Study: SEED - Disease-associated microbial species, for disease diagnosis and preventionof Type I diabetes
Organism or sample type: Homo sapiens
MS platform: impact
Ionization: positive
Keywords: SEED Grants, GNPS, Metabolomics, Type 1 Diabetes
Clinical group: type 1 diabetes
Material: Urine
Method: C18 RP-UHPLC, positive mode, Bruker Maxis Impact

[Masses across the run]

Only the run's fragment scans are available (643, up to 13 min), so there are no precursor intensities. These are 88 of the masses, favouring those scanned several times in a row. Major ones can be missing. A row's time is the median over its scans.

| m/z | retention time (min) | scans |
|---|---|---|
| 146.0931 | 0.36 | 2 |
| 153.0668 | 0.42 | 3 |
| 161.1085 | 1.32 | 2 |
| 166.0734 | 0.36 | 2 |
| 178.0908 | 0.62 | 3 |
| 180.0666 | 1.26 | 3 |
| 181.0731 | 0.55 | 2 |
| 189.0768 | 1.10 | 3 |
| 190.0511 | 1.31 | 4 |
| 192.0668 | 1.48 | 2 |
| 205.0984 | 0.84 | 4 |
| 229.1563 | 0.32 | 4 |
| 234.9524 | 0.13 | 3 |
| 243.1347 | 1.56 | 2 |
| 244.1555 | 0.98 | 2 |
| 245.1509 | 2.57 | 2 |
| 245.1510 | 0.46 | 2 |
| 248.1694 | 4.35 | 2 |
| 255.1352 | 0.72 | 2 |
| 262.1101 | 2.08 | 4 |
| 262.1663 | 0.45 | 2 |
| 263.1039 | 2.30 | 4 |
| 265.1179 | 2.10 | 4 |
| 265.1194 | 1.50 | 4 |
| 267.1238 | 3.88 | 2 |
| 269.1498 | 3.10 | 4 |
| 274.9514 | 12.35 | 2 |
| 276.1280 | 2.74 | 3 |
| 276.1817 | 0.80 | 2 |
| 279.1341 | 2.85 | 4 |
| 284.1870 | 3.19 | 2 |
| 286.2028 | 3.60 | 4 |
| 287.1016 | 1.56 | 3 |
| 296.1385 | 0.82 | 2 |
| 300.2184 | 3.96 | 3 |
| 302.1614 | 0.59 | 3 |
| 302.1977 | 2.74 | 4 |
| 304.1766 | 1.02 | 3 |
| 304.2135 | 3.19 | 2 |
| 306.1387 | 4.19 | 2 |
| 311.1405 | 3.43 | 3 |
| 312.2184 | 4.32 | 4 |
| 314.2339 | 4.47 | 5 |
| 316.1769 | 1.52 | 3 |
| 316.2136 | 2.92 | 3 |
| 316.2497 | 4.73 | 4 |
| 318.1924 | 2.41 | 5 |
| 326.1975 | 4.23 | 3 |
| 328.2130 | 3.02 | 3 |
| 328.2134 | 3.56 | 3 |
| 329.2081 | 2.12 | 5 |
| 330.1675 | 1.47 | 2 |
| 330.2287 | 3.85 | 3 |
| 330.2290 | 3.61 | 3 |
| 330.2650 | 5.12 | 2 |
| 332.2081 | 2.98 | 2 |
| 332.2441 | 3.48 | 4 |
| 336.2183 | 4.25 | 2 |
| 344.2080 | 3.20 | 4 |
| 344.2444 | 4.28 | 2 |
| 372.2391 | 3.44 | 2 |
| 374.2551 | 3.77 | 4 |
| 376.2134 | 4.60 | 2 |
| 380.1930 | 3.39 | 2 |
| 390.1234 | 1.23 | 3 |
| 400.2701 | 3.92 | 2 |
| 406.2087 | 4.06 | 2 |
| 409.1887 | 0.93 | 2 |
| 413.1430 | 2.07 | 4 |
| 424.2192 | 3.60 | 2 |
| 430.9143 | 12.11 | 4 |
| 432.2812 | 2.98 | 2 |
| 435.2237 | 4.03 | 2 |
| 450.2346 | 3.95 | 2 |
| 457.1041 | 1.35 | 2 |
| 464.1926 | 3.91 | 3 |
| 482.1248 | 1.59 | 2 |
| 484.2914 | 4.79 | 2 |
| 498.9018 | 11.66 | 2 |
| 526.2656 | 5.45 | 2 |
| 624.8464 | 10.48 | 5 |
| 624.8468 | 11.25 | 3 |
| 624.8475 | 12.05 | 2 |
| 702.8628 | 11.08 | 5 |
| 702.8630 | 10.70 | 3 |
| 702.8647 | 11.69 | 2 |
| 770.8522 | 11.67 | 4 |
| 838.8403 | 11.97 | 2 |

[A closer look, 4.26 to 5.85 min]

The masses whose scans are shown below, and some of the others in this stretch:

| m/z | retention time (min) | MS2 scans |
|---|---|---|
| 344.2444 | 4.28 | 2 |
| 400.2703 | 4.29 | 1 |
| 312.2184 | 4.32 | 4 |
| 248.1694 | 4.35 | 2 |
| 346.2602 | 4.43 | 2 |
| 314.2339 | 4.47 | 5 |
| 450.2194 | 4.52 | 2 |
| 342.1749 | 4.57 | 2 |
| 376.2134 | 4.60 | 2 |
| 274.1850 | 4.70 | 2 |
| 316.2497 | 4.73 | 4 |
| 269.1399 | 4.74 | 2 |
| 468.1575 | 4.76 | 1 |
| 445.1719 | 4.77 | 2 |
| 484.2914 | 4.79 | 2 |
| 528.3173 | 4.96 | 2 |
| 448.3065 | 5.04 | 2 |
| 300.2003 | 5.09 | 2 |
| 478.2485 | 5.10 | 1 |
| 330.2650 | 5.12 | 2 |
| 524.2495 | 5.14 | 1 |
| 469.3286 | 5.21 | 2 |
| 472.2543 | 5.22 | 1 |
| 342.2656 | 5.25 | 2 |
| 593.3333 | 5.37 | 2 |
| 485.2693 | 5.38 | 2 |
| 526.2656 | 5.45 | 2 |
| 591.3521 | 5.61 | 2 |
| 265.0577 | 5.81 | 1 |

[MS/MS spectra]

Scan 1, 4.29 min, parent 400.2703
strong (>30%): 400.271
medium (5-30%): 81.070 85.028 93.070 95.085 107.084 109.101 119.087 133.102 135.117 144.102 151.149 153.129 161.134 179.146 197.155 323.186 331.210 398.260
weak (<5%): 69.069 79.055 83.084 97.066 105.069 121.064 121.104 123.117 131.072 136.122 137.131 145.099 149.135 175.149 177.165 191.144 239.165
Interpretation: [M+H]+ of CAR 14:2;O2, C21H37NO6 (rule-based lipid annotation).
Peak assignments: m/z 400.271 precursor; m/z 323.186 C18H27O5+; m/z 239.165 C14H23O3+ (loss of C7H15NO3); m/z 197.155 C12H21O2+; m/z 191.144 C13H19O+; m/z 177.165 C13H21+; m/z 175.149 C13H19+; m/z 161.134 C12H17+; m/z 153.129 C10H17O+; m/z 151.149 C11H19+; m/z 144.102 C7H14NO2+; m/z 135.117 C10H15+; m/z 133.102 C10H13+; m/z 131.072 C6H11O3+; m/z 123.117 C9H15+; m/z 121.064 C8H9O+; m/z 119.087 C9H11+; m/z 109.101 C8H13+; m/z 105.069 C8H9+; m/z 97.066 C6H9O+; m/z 95.085 C7H11+; m/z 93.070 C7H9+; m/z 85.028 C4H5O2+; m/z 81.070 C6H9+; m/z 79.055 C6H7+; m/z 69.069 C5H9+

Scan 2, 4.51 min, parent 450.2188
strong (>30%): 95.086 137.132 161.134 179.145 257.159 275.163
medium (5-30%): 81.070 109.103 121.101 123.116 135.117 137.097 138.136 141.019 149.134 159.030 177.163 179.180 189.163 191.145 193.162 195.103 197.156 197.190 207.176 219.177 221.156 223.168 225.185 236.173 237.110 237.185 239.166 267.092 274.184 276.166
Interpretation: Losses from the precursor: C6H8O6 to 274.184. Fragments with one fitting formula: 161.134 C12H17+, 135.117 C10H15+, 109.103 C8H13+, 95.086 C7H11+, 81.070 C6H9+.

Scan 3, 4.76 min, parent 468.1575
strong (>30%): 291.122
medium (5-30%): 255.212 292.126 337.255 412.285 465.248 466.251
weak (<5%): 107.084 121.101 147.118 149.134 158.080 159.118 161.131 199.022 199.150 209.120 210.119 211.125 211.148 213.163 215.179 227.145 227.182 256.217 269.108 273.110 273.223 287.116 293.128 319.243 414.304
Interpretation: Tentative composition C20H28NaO11+. The selected precursor is its M+1 isotope peak. Estimated probability 0.69.

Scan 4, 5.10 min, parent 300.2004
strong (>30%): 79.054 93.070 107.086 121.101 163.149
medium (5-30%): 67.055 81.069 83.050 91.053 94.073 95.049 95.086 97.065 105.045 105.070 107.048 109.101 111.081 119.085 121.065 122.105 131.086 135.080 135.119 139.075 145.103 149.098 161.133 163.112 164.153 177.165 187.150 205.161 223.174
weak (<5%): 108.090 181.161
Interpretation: Tentative composition C16H30NO2S+. Estimated probability 0.65.
Peak assignments: m/z 205.161 C14H21O+; m/z 187.150 C14H19+; m/z 177.165 C13H21+ (loss of C3H9NO2S); m/z 163.149 C12H19+ (loss of C4H11NO2S); m/z 163.112 C11H15O+; m/z 161.133 C12H17+; m/z 149.098 C10H13O+; m/z 139.075 C8H11O2+ (loss of C8H19NS); m/z 135.080 C9H11O+; m/z 131.086 C10H11+; m/z 121.101 C9H13+ (loss of C7H17NO2S); m/z 121.065 C8H9O+; m/z 119.085 C9H11+; m/z 111.081 C7H11O+ (loss of C9H19NOS); m/z 109.101 C8H13+ (loss of C8H17NO2S); m/z 107.086 C8H11+ (loss of C8H19NO2S); m/z 107.048 C7H7O+; m/z 105.070 C8H9+; m/z 97.065 C6H9O+; m/z 95.086 C7H11+; m/z 95.049 C6H7O+; m/z 93.070 C7H9+; m/z 83.050 C5H7O+; m/z 81.069 C6H9+; m/z 79.054 C6H7+; m/z 67.055 C5H7+

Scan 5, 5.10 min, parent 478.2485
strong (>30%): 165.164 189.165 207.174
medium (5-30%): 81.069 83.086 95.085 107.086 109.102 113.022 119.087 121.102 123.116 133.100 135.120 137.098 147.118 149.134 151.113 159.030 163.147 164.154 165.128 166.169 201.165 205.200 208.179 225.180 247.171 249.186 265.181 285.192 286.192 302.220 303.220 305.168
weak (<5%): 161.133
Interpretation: Fragments with one fitting formula: 165.164 C12H21+, 151.113 C10H15O+, 149.134 C11H17+, 147.118 C11H15+, 121.102 C9H13+, 109.102 C8H13+, 107.086 C8H11+, 95.085 C7H11+, 83.086 C6H11+.

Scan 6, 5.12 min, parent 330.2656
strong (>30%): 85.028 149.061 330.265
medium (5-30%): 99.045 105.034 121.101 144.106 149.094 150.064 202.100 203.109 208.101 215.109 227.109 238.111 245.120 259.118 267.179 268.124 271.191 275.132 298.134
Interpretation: The ion is C18H36NO4+. Estimated probability 0.96. Class: Fatty Acyls. A better scan would help confirm this.
Peak assignments: m/z 330.265 precursor; m/z 271.191 C15H27O4+ (loss of C3H9N); m/z 149.061 C9H9O2+; m/z 121.101 C9H13+; m/z 105.034 C7H5O+; m/z 99.045 C5H7O2+; m/z 85.028 C4H5O2+

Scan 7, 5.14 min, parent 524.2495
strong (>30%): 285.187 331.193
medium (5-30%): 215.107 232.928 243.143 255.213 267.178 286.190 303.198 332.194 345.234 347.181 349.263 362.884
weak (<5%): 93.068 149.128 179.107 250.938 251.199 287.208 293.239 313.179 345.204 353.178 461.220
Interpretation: Likely formula C26H34O10 ([M+NH4]+, ion C26H38NO10+). Estimated probability 0.86.
Peak assignments: m/z 461.220 C25H33O8+ (loss of CH5NO2); m/z 331.193 C20H27O4+ (loss of C6H11NO6); m/z 313.179 C20H25O3+; m/z 303.198 C19H27O3+; m/z 285.187 C19H25O2+; m/z 255.213 C19H27+; m/z 215.107 C14H15O2+; m/z 179.107 C11H15O2+

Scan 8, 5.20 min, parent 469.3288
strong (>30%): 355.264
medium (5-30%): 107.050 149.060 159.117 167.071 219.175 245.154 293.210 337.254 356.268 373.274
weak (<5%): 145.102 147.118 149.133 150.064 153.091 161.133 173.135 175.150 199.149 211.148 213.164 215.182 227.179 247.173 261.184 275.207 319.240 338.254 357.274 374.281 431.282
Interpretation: Formula candidates: C25H45N2O6+, score 0.27.

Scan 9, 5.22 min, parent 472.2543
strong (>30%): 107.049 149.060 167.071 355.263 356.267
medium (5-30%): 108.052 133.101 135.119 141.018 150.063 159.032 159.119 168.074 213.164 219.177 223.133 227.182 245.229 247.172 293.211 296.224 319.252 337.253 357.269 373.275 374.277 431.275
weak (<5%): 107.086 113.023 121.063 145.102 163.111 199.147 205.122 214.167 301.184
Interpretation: Likely formula C23H34O9 ([M+NH4]+, ion C23H38NO9+). A better scan would help confirm this. Estimated probability 0.80.
Peak assignments: m/z 296.224 C17H30NO3+ (loss of C6H8O6); m/z 293.211 C18H29O3+ (loss of C5H9NO6); m/z 245.229 C18H29+; m/z 223.133 C13H19O3+; m/z 219.177 C15H23O+; m/z 213.164 C16H21+; m/z 205.122 C13H17O2+; m/z 167.071 C9H11O3+; m/z 163.111 C11H15O+; m/z 159.032 C9H5NO2+•; m/z 149.060 C9H9O2+; m/z 145.102 C11H13+; m/z 141.018 C6H5O4+; m/z 133.101 C10H13+; m/z 113.023 C5H5O3+; m/z 107.086 C8H11+; m/z 107.049 C7H7O+
Chance of each structure for C23H34O9 [M+NH4]+: CC(C)(C)c1cc(CCC(=O)OC2OC(C(=O)O)C(O)C(O)C2O)cc(C(C)(C)C)c1O (in silico) (0.13); other (0.87)

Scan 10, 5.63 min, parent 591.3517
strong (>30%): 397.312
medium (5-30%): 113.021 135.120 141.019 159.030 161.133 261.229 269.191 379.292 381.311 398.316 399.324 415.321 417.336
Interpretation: Tentative composition C33H51O9+. Estimated probability 0.72. Class: Steroids and steroid derivatives.
Peak assignments: m/z 417.336 C27H45O3+ (loss of C6H6O6); m/z 415.321 C27H43O3+ (loss of C6H8O6); m/z 399.324 C27H43O2+ (loss of C6H8O7); m/z 397.312 C27H41O2+ (loss of C6H10O7); m/z 269.191 C19H25O+; m/z 161.133 C12H17+; m/z 159.030 C6H7O5+; m/z 141.019 C6H5O4+

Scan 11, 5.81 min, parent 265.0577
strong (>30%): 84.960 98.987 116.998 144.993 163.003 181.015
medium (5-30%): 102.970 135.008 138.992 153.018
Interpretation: Reads as calcium adduct ion (CaC6H18O7Na+). Estimated probability 0.87.

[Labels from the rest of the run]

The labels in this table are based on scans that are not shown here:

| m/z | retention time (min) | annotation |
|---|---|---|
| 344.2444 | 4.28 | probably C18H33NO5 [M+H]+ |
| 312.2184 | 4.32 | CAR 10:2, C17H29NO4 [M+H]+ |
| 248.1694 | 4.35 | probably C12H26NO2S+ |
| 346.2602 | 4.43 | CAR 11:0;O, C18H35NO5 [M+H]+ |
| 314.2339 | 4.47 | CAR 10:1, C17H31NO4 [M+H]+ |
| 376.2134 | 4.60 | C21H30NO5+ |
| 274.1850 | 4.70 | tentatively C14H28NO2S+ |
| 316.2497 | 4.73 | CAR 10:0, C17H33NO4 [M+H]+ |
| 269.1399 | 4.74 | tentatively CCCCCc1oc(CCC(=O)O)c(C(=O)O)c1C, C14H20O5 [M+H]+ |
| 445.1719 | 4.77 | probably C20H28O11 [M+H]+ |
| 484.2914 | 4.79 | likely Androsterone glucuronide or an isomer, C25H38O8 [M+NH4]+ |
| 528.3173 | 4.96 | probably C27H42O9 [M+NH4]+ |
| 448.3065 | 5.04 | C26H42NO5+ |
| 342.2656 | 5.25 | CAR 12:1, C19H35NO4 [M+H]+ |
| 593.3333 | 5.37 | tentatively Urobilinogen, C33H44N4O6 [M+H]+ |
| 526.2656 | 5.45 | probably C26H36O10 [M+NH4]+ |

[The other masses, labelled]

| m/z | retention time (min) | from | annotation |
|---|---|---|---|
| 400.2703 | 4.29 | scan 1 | CAR 14:2;O2, C21H37NO6 [M+H]+ |
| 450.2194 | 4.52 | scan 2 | no label |
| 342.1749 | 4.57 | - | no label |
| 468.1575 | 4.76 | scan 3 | perhaps an isotope peak of C20H28NaO11+ |
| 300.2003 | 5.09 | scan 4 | tentatively C16H30NO2S+ |
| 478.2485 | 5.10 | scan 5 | no label |
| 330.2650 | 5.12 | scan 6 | probably C18H36NO4+ |
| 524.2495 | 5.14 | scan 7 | probably C26H34O10 [M+NH4]+ |
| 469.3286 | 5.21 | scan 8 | no label |
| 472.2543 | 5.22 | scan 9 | probably C23H34O9 [M+NH4]+ |
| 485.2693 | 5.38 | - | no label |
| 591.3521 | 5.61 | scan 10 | tentatively C33H51O9+ |
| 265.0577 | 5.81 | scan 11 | probably a calcium adduct ion |